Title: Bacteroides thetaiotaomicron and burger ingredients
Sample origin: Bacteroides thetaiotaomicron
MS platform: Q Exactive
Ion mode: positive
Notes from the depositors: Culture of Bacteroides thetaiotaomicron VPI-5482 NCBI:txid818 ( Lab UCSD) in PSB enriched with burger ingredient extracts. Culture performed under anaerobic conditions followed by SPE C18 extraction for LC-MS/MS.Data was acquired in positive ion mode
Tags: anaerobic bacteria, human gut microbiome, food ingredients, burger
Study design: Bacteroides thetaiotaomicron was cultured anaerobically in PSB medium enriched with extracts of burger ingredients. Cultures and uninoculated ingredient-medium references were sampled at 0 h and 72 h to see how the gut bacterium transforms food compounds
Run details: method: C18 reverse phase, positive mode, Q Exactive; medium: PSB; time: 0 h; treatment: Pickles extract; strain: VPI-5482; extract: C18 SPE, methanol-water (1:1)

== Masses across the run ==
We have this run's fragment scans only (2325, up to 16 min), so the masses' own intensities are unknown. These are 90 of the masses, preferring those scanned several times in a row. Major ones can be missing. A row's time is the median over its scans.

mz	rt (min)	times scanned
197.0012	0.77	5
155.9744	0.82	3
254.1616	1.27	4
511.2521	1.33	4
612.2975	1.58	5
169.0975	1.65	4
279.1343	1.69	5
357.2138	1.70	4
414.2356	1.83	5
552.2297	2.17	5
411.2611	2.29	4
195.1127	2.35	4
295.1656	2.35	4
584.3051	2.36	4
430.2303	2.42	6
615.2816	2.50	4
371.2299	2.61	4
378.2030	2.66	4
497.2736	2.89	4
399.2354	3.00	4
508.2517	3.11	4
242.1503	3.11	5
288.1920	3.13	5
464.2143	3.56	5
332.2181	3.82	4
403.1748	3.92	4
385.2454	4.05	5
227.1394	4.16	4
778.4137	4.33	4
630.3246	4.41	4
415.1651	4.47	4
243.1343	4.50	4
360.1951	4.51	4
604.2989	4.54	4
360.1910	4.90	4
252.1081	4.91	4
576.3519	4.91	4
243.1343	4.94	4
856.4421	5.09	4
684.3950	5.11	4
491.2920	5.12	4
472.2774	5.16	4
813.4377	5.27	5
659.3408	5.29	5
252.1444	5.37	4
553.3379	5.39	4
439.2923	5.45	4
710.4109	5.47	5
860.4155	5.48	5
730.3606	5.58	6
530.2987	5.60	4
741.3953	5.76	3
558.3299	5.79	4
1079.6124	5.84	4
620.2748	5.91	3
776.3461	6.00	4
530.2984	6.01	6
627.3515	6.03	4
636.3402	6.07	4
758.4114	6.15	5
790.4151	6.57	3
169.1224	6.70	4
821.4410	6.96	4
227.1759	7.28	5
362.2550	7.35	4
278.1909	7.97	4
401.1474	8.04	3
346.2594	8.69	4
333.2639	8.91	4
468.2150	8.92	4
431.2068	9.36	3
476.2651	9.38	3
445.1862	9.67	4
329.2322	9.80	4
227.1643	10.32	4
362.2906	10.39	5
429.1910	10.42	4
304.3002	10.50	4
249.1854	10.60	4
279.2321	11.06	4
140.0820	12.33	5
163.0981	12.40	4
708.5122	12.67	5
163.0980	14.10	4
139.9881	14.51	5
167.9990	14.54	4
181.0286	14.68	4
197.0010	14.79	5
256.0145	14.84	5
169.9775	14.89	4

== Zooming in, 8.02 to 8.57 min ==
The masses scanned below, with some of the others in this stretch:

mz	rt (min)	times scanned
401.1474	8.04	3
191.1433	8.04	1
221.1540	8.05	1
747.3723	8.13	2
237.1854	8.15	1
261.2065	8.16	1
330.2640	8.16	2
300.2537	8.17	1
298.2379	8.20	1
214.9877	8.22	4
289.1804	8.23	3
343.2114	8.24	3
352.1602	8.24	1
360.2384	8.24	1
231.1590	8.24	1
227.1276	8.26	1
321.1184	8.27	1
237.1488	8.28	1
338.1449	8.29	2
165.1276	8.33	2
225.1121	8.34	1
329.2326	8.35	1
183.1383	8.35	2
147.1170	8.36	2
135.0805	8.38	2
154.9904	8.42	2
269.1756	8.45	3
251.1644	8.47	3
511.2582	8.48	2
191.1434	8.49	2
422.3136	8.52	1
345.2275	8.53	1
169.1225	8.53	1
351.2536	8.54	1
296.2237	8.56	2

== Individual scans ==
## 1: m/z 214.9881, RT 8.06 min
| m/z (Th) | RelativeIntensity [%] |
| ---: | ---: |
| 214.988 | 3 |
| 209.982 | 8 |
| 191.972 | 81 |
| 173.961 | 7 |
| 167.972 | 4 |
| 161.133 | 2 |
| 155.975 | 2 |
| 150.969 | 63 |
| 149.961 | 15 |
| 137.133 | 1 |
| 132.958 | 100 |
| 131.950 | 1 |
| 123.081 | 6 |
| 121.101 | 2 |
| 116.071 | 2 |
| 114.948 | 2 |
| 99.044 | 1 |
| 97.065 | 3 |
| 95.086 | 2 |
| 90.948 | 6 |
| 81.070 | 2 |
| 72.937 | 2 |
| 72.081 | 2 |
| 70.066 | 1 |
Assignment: Reads as inorganic or metal-containing ion. (p = 0.80)

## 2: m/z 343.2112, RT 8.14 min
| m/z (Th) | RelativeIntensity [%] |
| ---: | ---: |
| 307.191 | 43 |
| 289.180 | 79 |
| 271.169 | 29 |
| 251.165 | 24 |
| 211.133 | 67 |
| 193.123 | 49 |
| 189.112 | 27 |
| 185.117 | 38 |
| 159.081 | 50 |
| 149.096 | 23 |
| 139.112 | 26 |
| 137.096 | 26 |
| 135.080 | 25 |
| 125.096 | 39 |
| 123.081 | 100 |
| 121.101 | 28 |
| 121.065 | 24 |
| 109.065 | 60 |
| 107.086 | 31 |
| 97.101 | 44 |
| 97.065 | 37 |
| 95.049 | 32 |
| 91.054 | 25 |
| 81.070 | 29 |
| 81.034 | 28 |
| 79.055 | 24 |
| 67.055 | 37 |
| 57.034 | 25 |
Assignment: Ion formula C18H31O6+; adduct and structure open. (p = 0.99).
Annotated peaks:
m/z 57.034 C3H5O+
m/z 67.055 C5H7+
m/z 79.055 C6H7+
m/z 81.034 C5H5O+
m/z 81.070 C6H9+
m/z 91.054 C7H7+
m/z 95.049 C6H7O+
m/z 97.065 C6H9O+
m/z 97.101 C7H13+
m/z 107.086 C8H11+
m/z 109.065 C7H9O+
m/z 121.065 C8H9O+
m/z 121.101 C9H13+
m/z 123.081 C8H11O+
m/z 125.096 C8H13O+
m/z 135.080 C9H11O+
m/z 137.096 C9H13O+
m/z 139.112 C9H15O+
m/z 149.096 C10H13O+
m/z 159.081 C11H11O+
m/z 185.117 C10H17O3+
m/z 189.112 C9H17O4+
m/z 193.123 C12H17O2+
m/z 211.133 C12H19O3+
m/z 251.165 C15H23O3+ loss of C3H8O3
m/z 271.169 C18H23O2+
m/z 289.180 C18H25O3+ loss of 3 H2O
m/z 307.191 C18H27O4+ loss of 2 H2O

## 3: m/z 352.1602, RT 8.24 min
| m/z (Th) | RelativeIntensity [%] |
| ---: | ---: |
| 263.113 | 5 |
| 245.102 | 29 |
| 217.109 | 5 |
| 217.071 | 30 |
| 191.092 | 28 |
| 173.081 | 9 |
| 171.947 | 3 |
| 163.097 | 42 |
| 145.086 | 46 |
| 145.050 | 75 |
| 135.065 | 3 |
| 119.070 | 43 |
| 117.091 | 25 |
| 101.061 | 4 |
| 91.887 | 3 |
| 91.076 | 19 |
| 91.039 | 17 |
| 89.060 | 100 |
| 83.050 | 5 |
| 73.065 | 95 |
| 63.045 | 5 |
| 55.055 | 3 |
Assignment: C14H26NO9+; most likely C14H22O9 as [M+NH4]+. No structure assigned. (p = 0.76).
Annotated peaks:
m/z 63.045 C2H7O2+
m/z 73.065 C4H9O+
m/z 83.050 C5H7O+
m/z 89.060 C4H9O2+
m/z 91.039 C3H7O3+
m/z 91.076 C4H11O2+
m/z 117.091 C6H13O2+
m/z 119.070 C5H11O3+
m/z 145.050 C6H9O4+
m/z 145.086 C7H13O3+
m/z 163.097 C7H15O4+
m/z 173.081 C8H13O4+
m/z 191.092 C8H15O5+
m/z 217.071 C9H13O6+
m/z 245.102 C11H17O6+
m/z 263.113 C11H19O7+ loss of C3H7NO2
Candidates for C14H22O9 [M+NH4]+, with the chance of each:
CCOC(=O)C(C)OC(=O)C(C)OC(=O)C(C)OC(=O)C(C)O (0.28)
CCOC(C)C(=O)OC(C)C(=O)OC(C)C(=O)OC(C)C(=O)O (in silico) (0.06)
none of these (0.66)

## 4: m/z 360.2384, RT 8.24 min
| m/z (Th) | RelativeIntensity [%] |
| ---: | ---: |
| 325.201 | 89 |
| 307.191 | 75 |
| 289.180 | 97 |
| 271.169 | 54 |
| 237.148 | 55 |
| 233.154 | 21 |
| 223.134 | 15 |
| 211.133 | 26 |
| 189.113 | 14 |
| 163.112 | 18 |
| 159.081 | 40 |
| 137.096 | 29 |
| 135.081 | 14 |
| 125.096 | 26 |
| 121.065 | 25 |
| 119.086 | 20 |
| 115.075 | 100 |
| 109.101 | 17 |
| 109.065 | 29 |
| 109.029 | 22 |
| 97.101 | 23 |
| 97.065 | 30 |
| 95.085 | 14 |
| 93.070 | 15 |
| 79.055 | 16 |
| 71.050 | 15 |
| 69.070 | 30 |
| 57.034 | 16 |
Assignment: C18H34NO6+; most likely C18H30O6 as [M+NH4]+. No structure assigned. (p = 0.99).
Annotated peaks:
m/z 57.034 C3H5O+
m/z 69.070 C5H9+
m/z 71.050 C4H7O+
m/z 79.055 C6H7+
m/z 93.070 C7H9+
m/z 95.085 C7H11+
m/z 97.065 C6H9O+
m/z 97.101 C7H13+
m/z 109.029 C6H5O2+
m/z 109.065 C7H9O+
m/z 109.101 C8H13+
m/z 115.075 C6H11O2+
m/z 119.086 C9H11+
m/z 121.065 C8H9O+
m/z 125.096 C8H13O+
m/z 135.081 C9H11O+
m/z 137.096 C9H13O+
m/z 159.081 C11H11O+
m/z 163.112 C11H15O+
m/z 189.113 C9H17O4+
m/z 211.133 C12H19O3+
m/z 233.154 C15H21O2+
m/z 271.169 C18H23O2+
m/z 289.180 C18H25O3+
m/z 307.191 C18H27O4+ loss of 2 H2O + NH3
m/z 325.201 C18H29O5+ loss of H2O + NH3

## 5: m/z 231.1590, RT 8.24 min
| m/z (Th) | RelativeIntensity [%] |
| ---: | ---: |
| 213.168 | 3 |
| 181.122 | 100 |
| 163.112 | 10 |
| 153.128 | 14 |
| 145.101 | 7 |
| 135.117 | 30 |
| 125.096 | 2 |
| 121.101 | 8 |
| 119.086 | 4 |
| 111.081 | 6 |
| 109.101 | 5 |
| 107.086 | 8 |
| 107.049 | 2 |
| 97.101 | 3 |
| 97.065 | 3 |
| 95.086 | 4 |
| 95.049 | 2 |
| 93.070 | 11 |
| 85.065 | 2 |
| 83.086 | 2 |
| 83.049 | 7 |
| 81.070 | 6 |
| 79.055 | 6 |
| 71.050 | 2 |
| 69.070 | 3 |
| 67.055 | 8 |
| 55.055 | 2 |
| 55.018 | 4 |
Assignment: C12H23O4+; most likely C12H22O4 as [M+H]+. No structure assigned. (p = 0.99).
Annotated peaks:
m/z 67.055 C5H7+
m/z 79.055 C6H7+
m/z 81.070 C6H9+
m/z 83.049 C5H7O+
m/z 93.070 C7H9+
m/z 107.086 C8H11+
m/z 109.101 C8H13+
m/z 111.081 C7H11O+
m/z 119.086 C9H11+
m/z 121.101 C9H13+
m/z 135.117 C10H15+
m/z 145.101 C11H13+
m/z 153.128 C10H17O+ loss of C2H6O3
m/z 163.112 C11H15O+
m/z 181.122 C11H17O2+

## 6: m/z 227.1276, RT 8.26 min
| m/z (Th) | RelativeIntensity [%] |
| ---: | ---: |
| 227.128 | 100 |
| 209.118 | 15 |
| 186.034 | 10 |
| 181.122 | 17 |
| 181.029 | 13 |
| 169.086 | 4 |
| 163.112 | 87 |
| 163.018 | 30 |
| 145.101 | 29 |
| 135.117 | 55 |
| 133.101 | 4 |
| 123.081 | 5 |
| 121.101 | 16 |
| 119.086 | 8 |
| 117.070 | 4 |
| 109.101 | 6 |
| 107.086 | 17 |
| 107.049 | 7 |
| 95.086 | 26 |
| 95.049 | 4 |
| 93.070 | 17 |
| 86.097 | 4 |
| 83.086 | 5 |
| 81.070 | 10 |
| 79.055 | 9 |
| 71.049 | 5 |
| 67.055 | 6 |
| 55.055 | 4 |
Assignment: C12H19O4+; most likely C12H18O4 as [M+H]+. No structure assigned. (p = 0.90).
Annotated peaks:
m/z 55.055 C4H7+
m/z 67.055 C5H7+
m/z 71.049 C4H7O+
m/z 79.055 C6H7+
m/z 81.070 C6H9+
m/z 83.086 C6H11+
m/z 93.070 C7H9+
m/z 95.049 C6H7O+
m/z 95.086 C7H11+
m/z 107.049 C7H7O+
m/z 107.086 C8H11+
m/z 109.101 C8H13+
m/z 117.070 C9H9+
m/z 119.086 C9H11+
m/z 121.101 C9H13+
m/z 123.081 C8H11O+
m/z 133.101 C10H13+ loss of C2H6O4
m/z 135.117 C10H15+ loss of C2H4O4
m/z 145.101 C11H13+
m/z 163.112 C11H15O+ loss of CH2O2 + H2O
m/z 169.086 C9H13O3+ loss of C3H6O
m/z 181.122 C11H17O2+ loss of CH2O2
m/z 209.118 C12H17O3+ loss of H2O
m/z 227.128 C12H19O4+ (precursor)

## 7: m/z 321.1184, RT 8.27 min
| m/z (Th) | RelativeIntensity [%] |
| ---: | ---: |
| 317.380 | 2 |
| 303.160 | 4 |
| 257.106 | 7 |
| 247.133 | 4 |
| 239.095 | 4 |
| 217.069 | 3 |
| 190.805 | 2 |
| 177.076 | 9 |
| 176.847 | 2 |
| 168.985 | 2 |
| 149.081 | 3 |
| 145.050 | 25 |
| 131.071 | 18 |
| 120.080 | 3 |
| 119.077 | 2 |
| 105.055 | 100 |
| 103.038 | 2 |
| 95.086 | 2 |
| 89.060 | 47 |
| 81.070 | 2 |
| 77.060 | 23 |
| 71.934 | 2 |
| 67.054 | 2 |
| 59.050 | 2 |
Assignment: Ion formula probably C13H21O9+. (p = 0.57).
Annotated peaks:
m/z 77.060 C3H9O2+
m/z 89.060 C4H9O2+
m/z 105.055 C4H9O3+
m/z 131.071 C6H11O3+
m/z 145.050 C6H9O4+
m/z 177.076 C7H13O5+
Candidates for C13H20O9 [M+H]+, with the chance of each:
COC(=O)C(C)OC(=O)C(C)OC(=O)C(C)OC(=O)C(C)O (in silico) (0.13)
none of these (0.87)

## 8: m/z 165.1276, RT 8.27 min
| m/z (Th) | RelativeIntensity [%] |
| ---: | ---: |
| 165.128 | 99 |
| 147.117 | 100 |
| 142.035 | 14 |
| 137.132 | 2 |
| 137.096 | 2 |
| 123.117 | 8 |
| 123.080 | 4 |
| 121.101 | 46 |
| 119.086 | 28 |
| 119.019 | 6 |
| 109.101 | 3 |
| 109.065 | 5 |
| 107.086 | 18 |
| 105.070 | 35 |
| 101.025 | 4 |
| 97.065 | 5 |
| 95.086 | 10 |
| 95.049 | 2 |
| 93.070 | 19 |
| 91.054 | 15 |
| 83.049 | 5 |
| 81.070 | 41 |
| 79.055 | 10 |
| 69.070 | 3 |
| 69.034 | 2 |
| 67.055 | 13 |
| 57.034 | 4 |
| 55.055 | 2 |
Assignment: Ion formula C11H17O+; adduct and structure open. (p = 1.00). Class: Organooxygen compounds.
Annotated peaks:
m/z 57.034 C3H5O+
m/z 67.055 C5H7+ loss of C6H10O
m/z 79.055 C6H7+ loss of C5H10O
m/z 81.070 C6H9+ loss of C5H8O
m/z 83.049 C5H7O+ loss of C6H10
m/z 91.054 C7H7+ loss of C4H10O
m/z 93.070 C7H9+ loss of C4H8O
m/z 95.086 C7H11+ loss of C4H6O
m/z 97.065 C6H9O+ loss of C5H8
m/z 105.070 C8H9+ loss of C3H8O
m/z 107.086 C8H11+ loss of C3H6O
m/z 109.065 C7H9O+ loss of C4H8
m/z 119.086 C9H11+ loss of C2H6O
m/z 121.101 C9H13+ loss of C2H4O
m/z 123.080 C8H11O+ loss of C3H6
m/z 123.117 C9H15+ loss of C2H2O
m/z 147.117 C11H15+ loss of H2O
m/z 165.128 C11H17O+ (precursor)

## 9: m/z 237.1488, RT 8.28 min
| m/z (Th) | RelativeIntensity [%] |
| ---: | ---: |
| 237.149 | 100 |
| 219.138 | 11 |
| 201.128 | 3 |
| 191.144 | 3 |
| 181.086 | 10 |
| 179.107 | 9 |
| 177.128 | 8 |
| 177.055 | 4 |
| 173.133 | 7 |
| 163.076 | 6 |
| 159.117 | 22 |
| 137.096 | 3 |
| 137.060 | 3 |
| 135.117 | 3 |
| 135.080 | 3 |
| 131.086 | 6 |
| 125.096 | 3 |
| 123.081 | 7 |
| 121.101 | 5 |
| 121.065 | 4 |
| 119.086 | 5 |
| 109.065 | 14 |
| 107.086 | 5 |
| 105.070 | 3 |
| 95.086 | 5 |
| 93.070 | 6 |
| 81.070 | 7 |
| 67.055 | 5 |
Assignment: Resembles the [M+H-2H2O]+ spectrum of Dihydroartemisinin (CC1CCC2C(C)C(O)OC3OC4(C)CCC1C32OO4, m/z 249.1485); the precursor differs by -C. That gives C14H21O3+. Treat the relationship as a lead only.
Annotated peaks:
m/z 67.055 C5H7+
m/z 81.070 C6H9+
m/z 93.070 C7H9+
m/z 95.086 C7H11+
m/z 105.070 C8H9+
m/z 107.086 C8H11+
m/z 109.065 C7H9O+
m/z 119.086 C9H11+
m/z 121.065 C8H9O+
m/z 121.101 C9H13+
m/z 123.081 C8H11O+
m/z 131.086 C10H11+
m/z 135.080 C9H11O+
m/z 135.117 C10H15+
m/z 137.060 C8H9O2+
m/z 137.096 C9H13O+
m/z 159.117 C12H15+ loss of C2H6O3
m/z 173.133 C13H17+ loss of CH2O2 + H2O
m/z 177.128 C12H17O+ loss of C2H4O2
m/z 179.107 C11H15O2+ loss of C3H6O
m/z 191.144 C13H19O+ loss of CH2O2
m/z 201.128 C14H17O+ loss of 2 H2O
m/z 219.138 C14H19O2+ loss of H2O
m/z 237.149 C14H21O3+ (precursor)

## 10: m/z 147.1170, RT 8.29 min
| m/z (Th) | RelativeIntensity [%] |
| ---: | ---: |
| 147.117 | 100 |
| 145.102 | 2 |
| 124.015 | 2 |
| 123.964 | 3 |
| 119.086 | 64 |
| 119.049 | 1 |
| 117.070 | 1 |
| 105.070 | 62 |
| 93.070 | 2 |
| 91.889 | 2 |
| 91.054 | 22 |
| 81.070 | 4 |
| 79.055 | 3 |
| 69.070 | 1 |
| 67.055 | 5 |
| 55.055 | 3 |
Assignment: Ion formula C11H15+; adduct and structure open. (p = 1.00).
Annotated peaks:
m/z 67.055 C5H7+ loss of C6H8
m/z 79.055 C6H7+ loss of C5H8
m/z 81.070 C6H9+ loss of C5H6
m/z 91.054 C7H7+ loss of C4H8
m/z 105.070 C8H9+ loss of C3H6
m/z 119.086 C9H11+ loss of C2H4
m/z 147.117 C11H15+ (precursor)

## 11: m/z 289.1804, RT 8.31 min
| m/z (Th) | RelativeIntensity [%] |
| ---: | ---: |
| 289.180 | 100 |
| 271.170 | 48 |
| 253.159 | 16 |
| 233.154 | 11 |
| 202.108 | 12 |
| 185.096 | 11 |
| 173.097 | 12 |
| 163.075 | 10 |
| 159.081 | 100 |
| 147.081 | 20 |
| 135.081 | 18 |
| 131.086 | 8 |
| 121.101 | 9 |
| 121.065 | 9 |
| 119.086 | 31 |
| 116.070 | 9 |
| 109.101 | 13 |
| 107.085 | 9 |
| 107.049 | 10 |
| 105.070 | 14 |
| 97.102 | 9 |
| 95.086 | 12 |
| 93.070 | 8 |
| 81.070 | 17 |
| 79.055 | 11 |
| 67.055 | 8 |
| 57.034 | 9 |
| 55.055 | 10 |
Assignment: Ion formula C18H25O3+; adduct and structure open. (p = 1.00).
Annotated peaks:
m/z 55.055 C4H7+
m/z 57.034 C3H5O+
m/z 67.055 C5H7+
m/z 79.055 C6H7+
m/z 81.070 C6H9+
m/z 93.070 C7H9+
m/z 95.086 C7H11+
m/z 97.102 C7H13+
m/z 105.070 C8H9+
m/z 107.049 C7H7O+
m/z 107.085 C8H11+
m/z 109.101 C8H13+
m/z 119.086 C9H11+
m/z 121.065 C8H9O+
m/z 121.101 C9H13+
m/z 131.086 C10H11+
m/z 135.081 C9H11O+
m/z 147.081 C10H11O+
m/z 159.081 C11H11O+
m/z 163.075 C10H11O2+
m/z 173.097 C12H13O+
m/z 185.096 C13H13O+
m/z 233.154 C15H21O2+ loss of C3H4O
m/z 253.159 C18H21O+ loss of 2 H2O
m/z 271.170 C18H23O2+ loss of H2O
m/z 289.180 C18H25O3+ (precursor)

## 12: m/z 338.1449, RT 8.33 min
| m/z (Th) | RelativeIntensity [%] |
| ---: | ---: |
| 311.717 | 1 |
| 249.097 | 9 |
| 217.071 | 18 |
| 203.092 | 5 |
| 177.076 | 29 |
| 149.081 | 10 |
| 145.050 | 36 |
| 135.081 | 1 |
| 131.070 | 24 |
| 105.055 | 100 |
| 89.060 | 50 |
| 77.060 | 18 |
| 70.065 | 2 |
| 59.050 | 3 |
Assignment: C13H24NO9+; most likely C13H20O9 as [M+NH4]+. No structure assigned. (p = 0.72).
Annotated peaks:
m/z 77.060 C3H9O2+
m/z 89.060 C4H9O2+
m/z 105.055 C4H9O3+
m/z 131.070 C6H11O3+
m/z 145.050 C6H9O4+
m/z 149.081 C6H13O4+
m/z 177.076 C7H13O5+
m/z 203.092 C9H15O5+
m/z 217.071 C9H13O6+
m/z 249.097 C10H17O7+ loss of C3H7NO2
Candidates for C13H20O9 [M+NH4]+, with the chance of each:
COC(C)C(=O)OC(C)C(=O)OC(C)C(=O)OC(C)C(=O)O (0.18)
COC(=O)C(C)OC(=O)C(C)OC(=O)C(C)OC(=O)C(C)O (in silico) (0.13)
none of these (0.69)

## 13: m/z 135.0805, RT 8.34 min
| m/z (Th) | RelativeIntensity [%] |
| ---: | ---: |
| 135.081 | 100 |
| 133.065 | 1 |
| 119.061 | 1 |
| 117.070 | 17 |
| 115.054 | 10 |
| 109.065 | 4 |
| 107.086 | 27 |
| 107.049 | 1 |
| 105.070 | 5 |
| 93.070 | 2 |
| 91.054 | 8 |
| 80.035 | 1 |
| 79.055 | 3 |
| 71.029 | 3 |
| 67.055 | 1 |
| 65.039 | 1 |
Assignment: Ion formula C9H11O+; adduct and structure open. (p = 1.00).
Annotated peaks:
m/z 79.055 C6H7+ loss of C3H4O
m/z 91.054 C7H7+ loss of C2H4O
m/z 93.070 C7H9+ loss of C2H2O
m/z 105.070 C8H9+ loss of CH2O
m/z 107.086 C8H11+ loss of CO
m/z 109.065 C7H9O+ loss of C2H2
m/z 117.070 C9H9+ loss of H2O
m/z 135.081 C9H11O+ (precursor)

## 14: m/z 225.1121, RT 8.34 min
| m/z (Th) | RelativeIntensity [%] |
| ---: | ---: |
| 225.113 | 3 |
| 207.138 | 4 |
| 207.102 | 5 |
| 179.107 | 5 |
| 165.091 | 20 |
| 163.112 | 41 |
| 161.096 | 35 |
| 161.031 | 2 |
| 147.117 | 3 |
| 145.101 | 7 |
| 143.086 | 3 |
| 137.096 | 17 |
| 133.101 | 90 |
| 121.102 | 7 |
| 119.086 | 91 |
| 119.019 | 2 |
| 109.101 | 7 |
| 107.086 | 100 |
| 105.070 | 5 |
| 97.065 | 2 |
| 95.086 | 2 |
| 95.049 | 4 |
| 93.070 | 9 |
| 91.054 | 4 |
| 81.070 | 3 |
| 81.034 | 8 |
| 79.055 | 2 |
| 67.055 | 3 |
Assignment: C12H17O4+; most likely C12H16O4 as [M+H]+. No structure assigned. (p = 0.80).
Annotated peaks:
m/z 81.034 C5H5O+
m/z 91.054 C7H7+
m/z 93.070 C7H9+
m/z 95.049 C6H7O+
m/z 105.070 C8H9+
m/z 107.086 C8H11+
m/z 109.101 C8H13+
m/z 119.086 C9H11+
m/z 121.102 C9H13+
m/z 133.101 C10H13+ loss of C2H4O4
m/z 137.096 C9H13O+ loss of C3H4O3
m/z 145.101 C11H13+ loss of CH4O4
m/z 161.096 C11H13O+ loss of CH2O2 + H2O
m/z 163.112 C11H15O+ loss of CH2O3
m/z 165.091 C10H13O2+ loss of C2H4O2
m/z 179.107 C11H15O2+ loss of CH2O2
m/z 207.102 C12H15O3+ loss of H2O
m/z 225.113 C12H17O4+ (precursor)

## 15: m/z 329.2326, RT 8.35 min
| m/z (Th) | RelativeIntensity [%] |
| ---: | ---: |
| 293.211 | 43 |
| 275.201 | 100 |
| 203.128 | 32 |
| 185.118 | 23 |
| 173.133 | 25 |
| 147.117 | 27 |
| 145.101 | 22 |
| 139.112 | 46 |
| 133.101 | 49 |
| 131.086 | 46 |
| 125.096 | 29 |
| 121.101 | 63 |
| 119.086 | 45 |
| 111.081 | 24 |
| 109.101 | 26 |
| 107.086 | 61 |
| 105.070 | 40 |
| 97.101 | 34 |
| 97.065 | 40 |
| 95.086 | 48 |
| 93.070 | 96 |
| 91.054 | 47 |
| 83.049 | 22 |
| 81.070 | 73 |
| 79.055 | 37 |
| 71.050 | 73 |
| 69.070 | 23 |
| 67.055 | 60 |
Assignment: C18H33O5+; most likely C18H32O5 as [M+H]+. No structure assigned. (p = 0.83).
Annotated peaks:
m/z 67.055 C5H7+
m/z 69.070 C5H9+
m/z 71.050 C4H7O+
m/z 79.055 C6H7+
m/z 81.070 C6H9+
m/z 83.049 C5H7O+
m/z 91.054 C7H7+
m/z 93.070 C7H9+
m/z 95.086 C7H11+
m/z 97.065 C6H9O+
m/z 97.101 C7H13+
m/z 105.070 C8H9+
m/z 107.086 C8H11+
m/z 109.101 C8H13+
m/z 111.081 C7H11O+
m/z 119.086 C9H11+
m/z 121.101 C9H13+
m/z 125.096 C8H13O+
m/z 131.086 C10H11+
m/z 133.101 C10H13+
m/z 139.112 C9H15O+
m/z 145.101 C11H13+
m/z 147.117 C11H15+
m/z 173.133 C13H17+
m/z 185.118 C10H17O3+
m/z 203.128 C10H19O4+
m/z 275.201 C18H27O2+ loss of 3 H2O
m/z 293.211 C18H29O3+ loss of 2 H2O

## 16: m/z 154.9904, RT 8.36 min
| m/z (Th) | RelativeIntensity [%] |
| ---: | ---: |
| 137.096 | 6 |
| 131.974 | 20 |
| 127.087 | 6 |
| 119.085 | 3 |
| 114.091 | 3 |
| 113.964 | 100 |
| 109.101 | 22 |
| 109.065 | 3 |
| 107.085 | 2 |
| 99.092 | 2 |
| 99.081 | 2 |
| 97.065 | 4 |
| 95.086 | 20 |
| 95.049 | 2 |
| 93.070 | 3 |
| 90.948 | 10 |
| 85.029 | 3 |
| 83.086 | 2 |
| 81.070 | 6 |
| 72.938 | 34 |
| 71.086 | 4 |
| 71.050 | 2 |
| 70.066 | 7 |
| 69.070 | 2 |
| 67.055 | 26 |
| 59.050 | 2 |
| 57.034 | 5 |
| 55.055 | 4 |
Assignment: Probably not a sample metabolite as such: iron adduct ion, FeC4H7N2O+. (p = 0.91)

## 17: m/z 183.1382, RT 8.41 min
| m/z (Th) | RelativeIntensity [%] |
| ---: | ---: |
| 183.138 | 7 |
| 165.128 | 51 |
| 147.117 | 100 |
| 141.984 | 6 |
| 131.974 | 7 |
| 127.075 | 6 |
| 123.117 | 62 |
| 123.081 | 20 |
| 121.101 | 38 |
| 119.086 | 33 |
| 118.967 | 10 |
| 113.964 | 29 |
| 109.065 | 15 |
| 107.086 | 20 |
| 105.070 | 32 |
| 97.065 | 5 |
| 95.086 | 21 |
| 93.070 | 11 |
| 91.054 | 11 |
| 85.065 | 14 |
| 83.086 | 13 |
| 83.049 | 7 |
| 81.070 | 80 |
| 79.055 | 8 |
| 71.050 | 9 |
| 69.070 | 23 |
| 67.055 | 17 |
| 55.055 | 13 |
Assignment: Ion formula C11H19O2+; adduct and structure open. (p = 1.00).
Annotated peaks:
m/z 55.055 C4H7+
m/z 67.055 C5H7+
m/z 69.070 C5H9+
m/z 71.050 C4H7O+
m/z 79.055 C6H7+
m/z 81.070 C6H9+
m/z 83.049 C5H7O+
m/z 83.086 C6H11+
m/z 85.065 C5H9O+ loss of C6H10O
m/z 91.054 C7H7+
m/z 93.070 C7H9+ loss of C4H10O2
m/z 95.086 C7H11+ loss of C4H8O2
m/z 97.065 C6H9O+ loss of C5H10O
m/z 105.070 C8H9+
m/z 107.086 C8H11+ loss of C3H8O2
m/z 109.065 C7H9O+ loss of C4H10O
m/z 119.086 C9H11+
m/z 121.101 C9H13+ loss of C2H6O2
m/z 123.081 C8H11O+ loss of C3H8O
m/z 123.117 C9H15+ loss of C2H4O2
m/z 127.075 C7H11O2+ loss of C4H8
m/z 147.117 C11H15+ loss of 2 H2O
m/z 165.128 C11H17O+ loss of H2O
m/z 183.138 C11H19O2+ (precursor)

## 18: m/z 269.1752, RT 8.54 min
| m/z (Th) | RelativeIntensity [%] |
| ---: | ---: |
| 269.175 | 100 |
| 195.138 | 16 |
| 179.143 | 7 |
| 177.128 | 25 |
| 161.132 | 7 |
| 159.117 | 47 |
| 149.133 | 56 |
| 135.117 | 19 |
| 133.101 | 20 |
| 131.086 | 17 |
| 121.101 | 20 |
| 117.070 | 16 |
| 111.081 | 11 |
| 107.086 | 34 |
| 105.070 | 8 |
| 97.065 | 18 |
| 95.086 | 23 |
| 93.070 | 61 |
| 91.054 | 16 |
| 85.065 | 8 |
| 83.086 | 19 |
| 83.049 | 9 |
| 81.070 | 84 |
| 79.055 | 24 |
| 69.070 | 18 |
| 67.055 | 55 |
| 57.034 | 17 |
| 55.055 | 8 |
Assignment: Ion formula C15H25O4+; adduct and structure open. (p = 1.00).
Annotated peaks:
m/z 55.055 C4H7+
m/z 57.034 C3H5O+
m/z 67.055 C5H7+
m/z 69.070 C5H9+
m/z 79.055 C6H7+
m/z 81.070 C6H9+
m/z 83.049 C5H7O+
m/z 83.086 C6H11+
m/z 85.065 C5H9O+
m/z 91.054 C7H7+
m/z 93.070 C7H9+
m/z 95.086 C7H11+
m/z 97.065 C6H9O+
m/z 105.070 C8H9+
m/z 107.086 C8H11+
m/z 111.081 C7H11O+
m/z 117.070 C9H9+
m/z 121.101 C9H13+
m/z 131.086 C10H11+
m/z 133.101 C10H13+
m/z 135.117 C10H15+
m/z 149.133 C11H17+
m/z 159.117 C12H15+
m/z 161.132 C12H17+
m/z 177.128 C12H17O+ loss of C3H8O3
m/z 179.143 C12H19O+ loss of C3H6O3
m/z 195.138 C12H19O2+ loss of C3H6O2
m/z 269.175 C15H25O4+ (precursor)

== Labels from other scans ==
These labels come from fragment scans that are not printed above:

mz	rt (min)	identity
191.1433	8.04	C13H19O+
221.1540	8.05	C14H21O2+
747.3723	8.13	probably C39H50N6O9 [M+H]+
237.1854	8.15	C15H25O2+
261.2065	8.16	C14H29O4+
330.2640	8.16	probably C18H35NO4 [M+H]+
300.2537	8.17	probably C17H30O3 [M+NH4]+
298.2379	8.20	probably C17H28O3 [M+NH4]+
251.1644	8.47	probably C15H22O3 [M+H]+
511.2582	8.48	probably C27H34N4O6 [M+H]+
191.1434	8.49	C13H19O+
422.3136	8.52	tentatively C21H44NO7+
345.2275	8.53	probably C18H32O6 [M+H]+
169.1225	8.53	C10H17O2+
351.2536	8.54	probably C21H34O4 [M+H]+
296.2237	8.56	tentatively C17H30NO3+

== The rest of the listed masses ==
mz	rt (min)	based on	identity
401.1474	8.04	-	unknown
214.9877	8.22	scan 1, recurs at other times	probably an inorganic or metal-containing ion (perhaps background, or a peak's tail)
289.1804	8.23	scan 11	C18H25O3+
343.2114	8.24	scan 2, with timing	probably [M+H]+ of the molecule that gives 360.2384 (C18H30O6)
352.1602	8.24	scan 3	probably C14H22O9 [M+NH4]+
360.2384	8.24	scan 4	probably C18H30O6 [M+NH4]+
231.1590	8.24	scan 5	probably C12H22O4 [M+H]+
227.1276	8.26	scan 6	probably C12H18O4 [M+H]+
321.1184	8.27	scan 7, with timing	probably [M+H]+ of the molecule that gives 338.1449 (C13H20O9)
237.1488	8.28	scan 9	C14H21O3+
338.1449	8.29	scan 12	probably C13H20O9 [M+NH4]+
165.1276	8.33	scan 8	C11H17O+
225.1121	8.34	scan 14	probably C12H16O4 [M+H]+
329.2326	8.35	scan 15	probably C18H32O5 [M+H]+
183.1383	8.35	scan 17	C11H19O2+
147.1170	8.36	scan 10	C11H15+
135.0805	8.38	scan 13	C9H11O+, in a PEG-type series, so probably a contaminant
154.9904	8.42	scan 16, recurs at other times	probably an iron adduct ion (perhaps background, or a peak's tail)
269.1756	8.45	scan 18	C15H25O4+

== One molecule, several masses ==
- At 8.24 min, 2 masses probably come from one molecule, C18H30O6: 360.2384 [M+NH4]+ and 343.2114 [M+H]+.
- At 8.29 min, 2 masses probably come from one molecule, C13H20O9: 338.1449 [M+NH4]+ and 321.1184 [M+H]+.